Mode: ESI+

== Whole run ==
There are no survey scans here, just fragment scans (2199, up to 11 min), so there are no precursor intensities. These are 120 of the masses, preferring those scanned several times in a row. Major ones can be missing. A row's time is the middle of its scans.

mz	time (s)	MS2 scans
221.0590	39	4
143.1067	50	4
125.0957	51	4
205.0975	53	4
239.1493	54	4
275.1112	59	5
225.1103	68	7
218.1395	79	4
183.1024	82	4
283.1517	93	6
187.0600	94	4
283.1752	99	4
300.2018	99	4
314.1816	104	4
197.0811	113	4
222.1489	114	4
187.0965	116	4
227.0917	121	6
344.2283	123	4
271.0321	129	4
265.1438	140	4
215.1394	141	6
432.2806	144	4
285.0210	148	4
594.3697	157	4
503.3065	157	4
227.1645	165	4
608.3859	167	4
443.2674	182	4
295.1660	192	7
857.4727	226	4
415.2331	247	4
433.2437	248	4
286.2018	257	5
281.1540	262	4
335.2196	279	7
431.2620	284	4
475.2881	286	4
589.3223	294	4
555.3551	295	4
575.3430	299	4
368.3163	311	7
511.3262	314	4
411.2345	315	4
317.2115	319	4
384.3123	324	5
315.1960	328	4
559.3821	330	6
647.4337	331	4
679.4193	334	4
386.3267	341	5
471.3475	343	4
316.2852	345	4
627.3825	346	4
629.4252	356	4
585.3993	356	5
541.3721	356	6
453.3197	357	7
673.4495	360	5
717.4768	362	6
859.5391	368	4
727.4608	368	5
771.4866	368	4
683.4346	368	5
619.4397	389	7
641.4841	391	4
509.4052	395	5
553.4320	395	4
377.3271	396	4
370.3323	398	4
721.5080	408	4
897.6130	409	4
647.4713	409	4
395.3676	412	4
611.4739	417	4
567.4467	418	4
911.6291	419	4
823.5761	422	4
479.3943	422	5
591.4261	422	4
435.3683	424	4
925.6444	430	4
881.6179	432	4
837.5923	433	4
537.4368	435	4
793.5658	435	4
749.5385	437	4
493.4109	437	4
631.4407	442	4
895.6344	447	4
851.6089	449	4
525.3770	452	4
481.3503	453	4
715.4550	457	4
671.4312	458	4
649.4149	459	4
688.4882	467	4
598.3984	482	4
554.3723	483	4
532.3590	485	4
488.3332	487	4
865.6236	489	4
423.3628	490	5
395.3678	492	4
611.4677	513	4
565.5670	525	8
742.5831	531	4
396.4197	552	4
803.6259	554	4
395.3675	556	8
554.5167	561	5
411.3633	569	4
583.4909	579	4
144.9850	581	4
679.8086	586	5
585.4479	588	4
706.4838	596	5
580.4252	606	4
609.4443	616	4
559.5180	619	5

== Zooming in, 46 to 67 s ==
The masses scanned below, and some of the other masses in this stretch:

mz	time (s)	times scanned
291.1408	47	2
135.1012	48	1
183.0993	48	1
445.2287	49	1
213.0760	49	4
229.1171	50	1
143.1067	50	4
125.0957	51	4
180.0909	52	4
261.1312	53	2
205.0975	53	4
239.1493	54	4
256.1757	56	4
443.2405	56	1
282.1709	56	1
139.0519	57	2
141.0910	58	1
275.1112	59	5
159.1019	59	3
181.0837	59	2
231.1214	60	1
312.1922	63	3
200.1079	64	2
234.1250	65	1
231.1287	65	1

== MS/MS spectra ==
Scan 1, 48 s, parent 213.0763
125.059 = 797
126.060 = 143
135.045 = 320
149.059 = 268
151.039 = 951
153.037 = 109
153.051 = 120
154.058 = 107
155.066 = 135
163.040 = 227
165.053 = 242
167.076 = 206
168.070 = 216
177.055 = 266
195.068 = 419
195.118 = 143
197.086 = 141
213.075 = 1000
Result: Ion formula probably C10H13O5+.
Assigned peaks: 213.075: precursor; 177.055: C10H9O3+ (loss of 2 H2O); 165.053: C9H9O3+ (loss of CH4O2); 151.039: C8H7O3+ (loss of C2H6O2); 149.059: C9H9O2+ (loss of CH2O2 + H2O); 125.059: C7H9O2+ (loss of C3H4O3)

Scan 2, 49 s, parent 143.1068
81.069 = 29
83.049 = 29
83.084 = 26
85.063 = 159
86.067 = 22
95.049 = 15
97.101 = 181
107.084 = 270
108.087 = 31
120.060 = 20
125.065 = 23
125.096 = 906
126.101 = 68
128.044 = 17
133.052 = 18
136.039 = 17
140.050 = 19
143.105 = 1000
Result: Likely formula C8H14O2 ([M+H]+, ion C8H15O2+). A better scan would help confirm this.
Assigned peaks: 143.105: precursor; 125.096: C8H13O+ (loss of H2O); 107.084: C8H11+ (loss of 2 H2O); 97.101: C7H13+ (loss of CH2O2)

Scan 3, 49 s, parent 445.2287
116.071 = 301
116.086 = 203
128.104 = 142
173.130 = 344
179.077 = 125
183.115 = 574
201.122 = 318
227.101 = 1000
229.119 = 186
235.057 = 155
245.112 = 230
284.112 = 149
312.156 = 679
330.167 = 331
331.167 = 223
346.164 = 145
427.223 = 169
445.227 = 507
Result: Ion formula probably C19H33N4O8+.

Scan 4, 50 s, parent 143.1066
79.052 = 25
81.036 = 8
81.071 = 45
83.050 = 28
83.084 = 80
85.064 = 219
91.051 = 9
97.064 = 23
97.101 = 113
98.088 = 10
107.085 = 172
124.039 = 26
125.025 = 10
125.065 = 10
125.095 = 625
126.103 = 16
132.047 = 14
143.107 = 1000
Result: Likely formula C8H14O2 ([M+H]+, ion C8H15O2+). A better scan would help confirm this.
Assigned peaks: 143.107: precursor; 125.095: C8H13O+ (loss of H2O); 107.085: C8H11+ (loss of 2 H2O); 97.101: C7H13+ (loss of CH2O2); 85.064: C5H9O+ (loss of C3H6O); 83.050: C5H7O+ (loss of C3H8O)

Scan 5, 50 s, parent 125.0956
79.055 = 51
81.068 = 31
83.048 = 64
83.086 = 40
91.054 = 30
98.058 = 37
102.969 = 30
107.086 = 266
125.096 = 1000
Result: Elutes with scan 2, and together they fit one molecule, C8H14O2, as [M+H]+ there and [M+H-H2O]+ here. So this ion is probably C8H13O+.
Structure candidates for C8H12O [M+H]+, most likely first: 3,6-dimethylcyclohex-3-en-1-one, CC1=CCC(C)C(=O)C1: 0.17; 6-Methyl-3,5-heptadien-2-one, CC(=O)C=CC=C(C)C: 0.17; 4,6-dimethylcyclohex-3-en-1-one, CC1=CCC(=O)C(C)C1: 0.05; 3,5,5-trimethyl-2-cyclopenten-1-one, CC1=CC(=O)C(C)(C)C1: 0.03; not listed: 0.58
Assigned peaks: 125.096: precursor; 107.086: C8H11+ (loss of H2O); 91.054: C7H7+; 83.086: C6H11+ (loss of C2H2O); 79.055: C6H7+ (loss of C2H6O)

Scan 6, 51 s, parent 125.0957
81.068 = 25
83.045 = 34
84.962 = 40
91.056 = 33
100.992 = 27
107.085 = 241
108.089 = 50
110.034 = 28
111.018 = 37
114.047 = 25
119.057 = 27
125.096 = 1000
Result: Elutes with scan 2, and together they fit one molecule, C8H14O2, as [M+H]+ there and [M+H-H2O]+ here. The ion is then C8H13O+.

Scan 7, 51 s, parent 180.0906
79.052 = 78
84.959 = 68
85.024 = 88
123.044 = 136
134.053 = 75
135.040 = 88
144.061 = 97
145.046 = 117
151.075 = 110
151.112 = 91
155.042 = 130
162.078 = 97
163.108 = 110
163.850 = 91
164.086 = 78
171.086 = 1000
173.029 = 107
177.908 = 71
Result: Low-mass fragments fit 123.044 C7H7O2+.

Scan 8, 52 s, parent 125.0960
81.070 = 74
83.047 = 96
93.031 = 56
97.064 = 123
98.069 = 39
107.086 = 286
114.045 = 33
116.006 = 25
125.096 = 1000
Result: Appears at about the same time as scan 2, and the two masses fit one molecule, C8H14O2, as [M+H]+ there and [M+H-H2O]+ here. So this ion is probably C8H13O+.
Structure candidates for C8H12O [M+H]+, most likely first: 2,4-dimethylcyclohex-2-en-1-one, CC1=CC(C)CCC1=O: 0.11; 3,4-dimethylcyclohex-2-en-1-one, CC1=CC(=O)CCC1C: 0.07; 1-(5-methylcyclopenten-1-yl)ethanone, CC(=O)C1=CCCC1C: 0.03; 2,3-Dimethyl-2-cyclohexen-1-one, CC1=C(C)C(=O)CCC1: 0.03; not listed: 0.76
Assigned peaks: 125.096: precursor; 107.086: C8H11+ (loss of H2O); 97.064: C6H9O+ (loss of C2H4); 81.070: C6H9+ (loss of C2H4O)

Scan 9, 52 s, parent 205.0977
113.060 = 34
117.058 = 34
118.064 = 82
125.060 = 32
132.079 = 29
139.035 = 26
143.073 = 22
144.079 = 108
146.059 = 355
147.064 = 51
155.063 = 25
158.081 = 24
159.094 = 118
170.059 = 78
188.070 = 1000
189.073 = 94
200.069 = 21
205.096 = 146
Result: Likely Tryptophan, NC(Cc1c[nH]c2ccccc12)C(=O)O (C11H12N2O2, [M+H]+). A better scan would help confirm this.
Structure candidates for C11H12N2O2 [M+H]+, most likely first: Tryptophan, NC(Cc1c[nH]c2ccccc12)C(=O)O: 0.87; not listed: 0.13
Assigned peaks: 205.096: precursor; 188.070: C11H10NO2+ (loss of NH3); 146.059: C9H8NO+ (loss of C2H5NO)

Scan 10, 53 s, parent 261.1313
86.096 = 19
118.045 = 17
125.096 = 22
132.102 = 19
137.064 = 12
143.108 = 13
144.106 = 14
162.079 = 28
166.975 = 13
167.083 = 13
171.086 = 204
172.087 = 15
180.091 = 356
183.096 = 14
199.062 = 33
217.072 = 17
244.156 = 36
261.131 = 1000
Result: Ion formula C10H22NaO6+; adduct and structure open. Another ion of the same compound would help confirm this.

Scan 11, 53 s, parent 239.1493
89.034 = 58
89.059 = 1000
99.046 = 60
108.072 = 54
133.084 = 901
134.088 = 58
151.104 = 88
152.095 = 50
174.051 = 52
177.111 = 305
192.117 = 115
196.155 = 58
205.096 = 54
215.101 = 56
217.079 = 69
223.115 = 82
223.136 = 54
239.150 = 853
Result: Likely pentaethylene glycol, OCCOCCOCCOCCOCCO (C10H22O6, [M+H]+). Likely class: Organooxygen compounds. A better scan would help confirm this.
Structure candidates for C10H22O6 [M+H]+, most likely first: pentaethylene glycol, OCCOCCOCCOCCOCCO: 0.86; not listed: 0.14
Assigned peaks: 239.150: precursor; 177.111: C8H17O4+ from *CCOCCOCCOCCO; 89.059: C4H9O2+ from *CCOCCO

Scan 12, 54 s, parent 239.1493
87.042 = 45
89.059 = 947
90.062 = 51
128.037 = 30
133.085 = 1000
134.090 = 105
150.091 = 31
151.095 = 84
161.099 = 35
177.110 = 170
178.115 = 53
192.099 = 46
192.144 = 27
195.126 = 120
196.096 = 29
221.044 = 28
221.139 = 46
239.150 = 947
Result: [M+H]+ of C10H22O6; a weak lead is pentaethylene glycol, OCCOCCOCCOCCOCCO or something close to it. A better scan would help confirm this.
Structure candidates for C10H22O6 [M+H]+, most likely first: pentaethylene glycol, OCCOCCOCCOCCOCCO: 0.39; 2-[2-[1-[2-(2-hydroxyethoxy)ethoxy]ethoxy]ethoxy]ethanol, CC(OCCOCCO)OCCOCCO: 0.03; 4-[2-[2-(2-hydroxyethoxy)ethoxy]ethoxy]butane-1,3-diol, OCCOCCOCCOCC(O)CCO: 0.03; not listed: 0.55
Assigned peaks: 239.150: precursor; 221.139: C10H21O5+ (loss of H2O); 133.085: C6H13O3+ (loss of C4H10O3); 89.059: C4H9O2+ (loss of C6H14O4)

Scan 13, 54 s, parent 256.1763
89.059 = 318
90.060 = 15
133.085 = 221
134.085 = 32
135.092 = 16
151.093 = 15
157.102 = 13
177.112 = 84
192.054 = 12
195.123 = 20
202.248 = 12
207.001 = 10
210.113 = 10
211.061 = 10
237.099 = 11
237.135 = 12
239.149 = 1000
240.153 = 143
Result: Appears at about the same time as scan 11, and the two masses fit one molecule, C10H22O6, as [M+H]+ there and [M+NH4]+ here. Likely pentaethylene glycol, OCCOCCOCCOCCOCCO (C10H22O6, [M+NH4]+).
Structure candidates for C10H22O6 [M+NH4]+, most likely first: pentaethylene glycol, OCCOCCOCCOCCOCCO: 0.89; not listed: 0.11
Assigned peaks: 239.149: C10H23O6+ (loss of NH3); 177.112: C8H17O4+ from *CCOCCOCCOCCO; 133.085: C6H13O3+ from *CCOCCOCCO; 89.059: C4H9O2+ from *CCOCCO

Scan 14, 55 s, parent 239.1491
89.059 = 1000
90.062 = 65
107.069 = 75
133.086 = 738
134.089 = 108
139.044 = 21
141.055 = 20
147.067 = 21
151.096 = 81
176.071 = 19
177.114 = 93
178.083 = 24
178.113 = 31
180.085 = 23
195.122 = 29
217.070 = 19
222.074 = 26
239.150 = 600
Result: [M+H]+ of C10H22O6; a weak lead is pentaethylene glycol, OCCOCCOCCOCCOCCO or something close to it. A better scan would help confirm this.
Structure candidates for C10H22O6 [M+H]+, most likely first: pentaethylene glycol, OCCOCCOCCOCCOCCO: 0.39; 2-[2-[1-[2-(2-hydroxyethoxy)ethoxy]ethoxy]ethoxy]ethanol, CC(OCCOCCO)OCCOCCO: 0.03; 4-[2-[2-(2-hydroxyethoxy)ethoxy]ethoxy]butane-1,3-diol, OCCOCCOCCOCC(O)CCO: 0.03; not listed: 0.55
Assigned peaks: 239.150: precursor; 151.096: C6H15O4+ (loss of C4H8O2); 133.086: C6H13O3+ (loss of C4H10O3); 89.059: C4H9O2+ (loss of C6H14O4)

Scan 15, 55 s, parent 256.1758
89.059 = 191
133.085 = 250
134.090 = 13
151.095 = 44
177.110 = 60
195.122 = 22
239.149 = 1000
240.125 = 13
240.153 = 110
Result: Elutes with scan 11, and together they fit one molecule, C10H22O6, as [M+H]+ there and [M+NH4]+ here. Likely pentaethylene glycol, OCCOCCOCCOCCOCCO (C10H22O6, [M+NH4]+).
Structure candidates for C10H22O6 [M+NH4]+, most likely first: pentaethylene glycol, OCCOCCOCCOCCOCCO: 0.89; not listed: 0.11
Assigned peaks: 239.149: C10H23O6+ (loss of NH3); 151.095: C6H15O4+ from *OCCOCCOCCO; 133.085: C6H13O3+ from *CCOCCOCCO; 89.059: C4H9O2+ from *CCOCCO

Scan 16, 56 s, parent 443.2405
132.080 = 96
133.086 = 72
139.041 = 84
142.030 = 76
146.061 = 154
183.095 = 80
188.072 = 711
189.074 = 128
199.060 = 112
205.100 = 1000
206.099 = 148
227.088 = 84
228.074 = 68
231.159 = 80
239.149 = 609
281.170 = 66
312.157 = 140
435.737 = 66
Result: Low-mass fragments fit 133.086 C6H13O3+, 132.080 C9H10N+.

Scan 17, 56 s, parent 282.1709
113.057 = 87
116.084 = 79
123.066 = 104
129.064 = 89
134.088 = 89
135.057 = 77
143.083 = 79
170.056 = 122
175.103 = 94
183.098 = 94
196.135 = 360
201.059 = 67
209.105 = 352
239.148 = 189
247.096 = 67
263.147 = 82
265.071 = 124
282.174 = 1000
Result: No annotation.

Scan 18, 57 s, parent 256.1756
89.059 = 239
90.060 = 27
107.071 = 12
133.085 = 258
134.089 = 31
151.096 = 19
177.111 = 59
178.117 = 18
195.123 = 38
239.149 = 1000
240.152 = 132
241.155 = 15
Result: Elutes with scan 11, and together they fit one molecule, C10H22O6, as [M+H]+ there and [M+NH4]+ here. Likely pentaethylene glycol, OCCOCCOCCOCCOCCO (C10H22O6, [M+NH4]+). Likely class: Organooxygen compounds.
Structure candidates for C10H22O6 [M+NH4]+, most likely first: pentaethylene glycol, OCCOCCOCCOCCOCCO: 0.89; not listed: 0.11
Assigned peaks: 239.149: C10H23O6+ (loss of NH3); 177.111: C8H17O4+ from *CCOCCOCCOCCO; 133.085: C6H13O3+ from *CCOCCOCCO; 89.059: C4H9O2+ from *CCOCCO

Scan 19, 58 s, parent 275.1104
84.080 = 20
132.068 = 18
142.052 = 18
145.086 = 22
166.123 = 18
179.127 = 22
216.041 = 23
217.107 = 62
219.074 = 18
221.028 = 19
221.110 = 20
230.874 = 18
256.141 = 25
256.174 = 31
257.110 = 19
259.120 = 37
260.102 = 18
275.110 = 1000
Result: Low-mass fragments fit 145.086 C7H13O3+, 84.080 C5H10N+.

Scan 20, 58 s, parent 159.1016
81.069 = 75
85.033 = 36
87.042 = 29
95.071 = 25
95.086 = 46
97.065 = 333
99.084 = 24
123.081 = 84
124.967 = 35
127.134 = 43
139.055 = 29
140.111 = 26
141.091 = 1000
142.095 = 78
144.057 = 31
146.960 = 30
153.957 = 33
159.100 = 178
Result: Ion formula C8H15O3+; adduct and structure open. A better scan would help confirm this.
Assigned peaks: 159.100: precursor; 141.091: C8H13O2+ (loss of H2O); 123.081: C8H11O+ (loss of 2 H2O); 97.065: C6H9O+ (loss of C2H6O2); 95.086: C7H11+ (loss of CH2O2 + H2O); 81.069: C6H9+ (loss of C2H6O3)

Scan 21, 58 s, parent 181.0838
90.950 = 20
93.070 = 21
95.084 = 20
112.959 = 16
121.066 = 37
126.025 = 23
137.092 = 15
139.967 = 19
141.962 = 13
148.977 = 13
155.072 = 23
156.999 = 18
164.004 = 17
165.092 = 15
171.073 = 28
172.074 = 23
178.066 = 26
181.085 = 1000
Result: Ion formula probably C8H14NaO3+. A better scan would help confirm this.

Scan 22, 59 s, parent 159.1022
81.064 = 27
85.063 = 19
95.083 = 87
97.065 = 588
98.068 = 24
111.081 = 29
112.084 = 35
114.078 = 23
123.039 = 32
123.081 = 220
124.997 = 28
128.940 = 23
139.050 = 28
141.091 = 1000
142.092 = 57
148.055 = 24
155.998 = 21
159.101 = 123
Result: Ion formula probably C8H15O3+. A better scan would help confirm this.
Assigned peaks: 159.101: precursor; 141.091: C8H13O2+ (loss of H2O); 123.081: C8H11O+ (loss of 2 H2O); 97.065: C6H9O+ (loss of C2H6O2)

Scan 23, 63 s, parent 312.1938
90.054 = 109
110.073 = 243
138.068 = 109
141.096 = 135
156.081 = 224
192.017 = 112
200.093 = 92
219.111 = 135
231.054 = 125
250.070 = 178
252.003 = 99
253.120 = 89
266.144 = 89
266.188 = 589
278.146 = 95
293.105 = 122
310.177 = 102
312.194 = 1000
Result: Neutral losses: CH2O2 to 266.188, C3H9N to 253.120. Low-mass fragments fit 90.054 C3H8NO2+.

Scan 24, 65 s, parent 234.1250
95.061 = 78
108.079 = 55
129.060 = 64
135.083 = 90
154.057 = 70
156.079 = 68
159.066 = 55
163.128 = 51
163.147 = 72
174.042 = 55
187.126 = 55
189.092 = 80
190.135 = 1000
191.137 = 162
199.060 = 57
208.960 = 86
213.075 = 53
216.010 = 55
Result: Neutral losses: CO2 to 190.135.

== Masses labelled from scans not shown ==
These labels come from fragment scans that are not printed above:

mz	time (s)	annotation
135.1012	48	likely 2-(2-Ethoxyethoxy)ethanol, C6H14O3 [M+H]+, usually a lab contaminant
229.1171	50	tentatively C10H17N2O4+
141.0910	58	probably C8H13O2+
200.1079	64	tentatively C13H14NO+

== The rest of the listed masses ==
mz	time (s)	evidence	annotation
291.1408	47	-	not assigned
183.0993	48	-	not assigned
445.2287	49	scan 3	tentatively C19H33N4O8+
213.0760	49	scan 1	tentatively C10H13O5+
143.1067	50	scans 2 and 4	probably C8H14O2 [M+H]+
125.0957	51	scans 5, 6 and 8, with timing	probably [M+H-H2O]+ of the molecule that gives 143.1067 (C8H14O2)
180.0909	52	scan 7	not assigned
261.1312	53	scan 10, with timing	probably [M+Na]+ of the molecule that gives 239.1493 (likely pentaethylene glycol), usually a lab contaminant
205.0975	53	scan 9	likely Tryptophan, C11H12N2O2 [M+H]+
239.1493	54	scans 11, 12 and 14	likely pentaethylene glycol, C10H22O6 [M+H]+, usually a lab contaminant
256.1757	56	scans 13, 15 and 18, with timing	probably [M+NH4]+ of the molecule that gives 239.1493 (likely pentaethylene glycol), usually a lab contaminant
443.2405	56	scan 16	not assigned
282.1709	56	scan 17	not assigned
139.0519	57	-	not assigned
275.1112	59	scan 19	not assigned
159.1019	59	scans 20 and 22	probably C8H15O3+
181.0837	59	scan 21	tentatively C8H14NaO3+
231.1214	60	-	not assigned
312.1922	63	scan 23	not assigned
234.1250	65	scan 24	not assigned
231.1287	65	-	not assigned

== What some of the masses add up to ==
- At 50 s, 2 masses probably come from one molecule, C8H14O2: 143.1067 [M+H]+ and 125.0957 [M+H-H2O]+.
- At 54 s, 3 masses probably come from one molecule, likely pentaethylene glycol (C10H22O6), usually a lab contaminant: 239.1493 [M+H]+, 261.1312 [M+Na]+ and 256.1757 [M+NH4]+.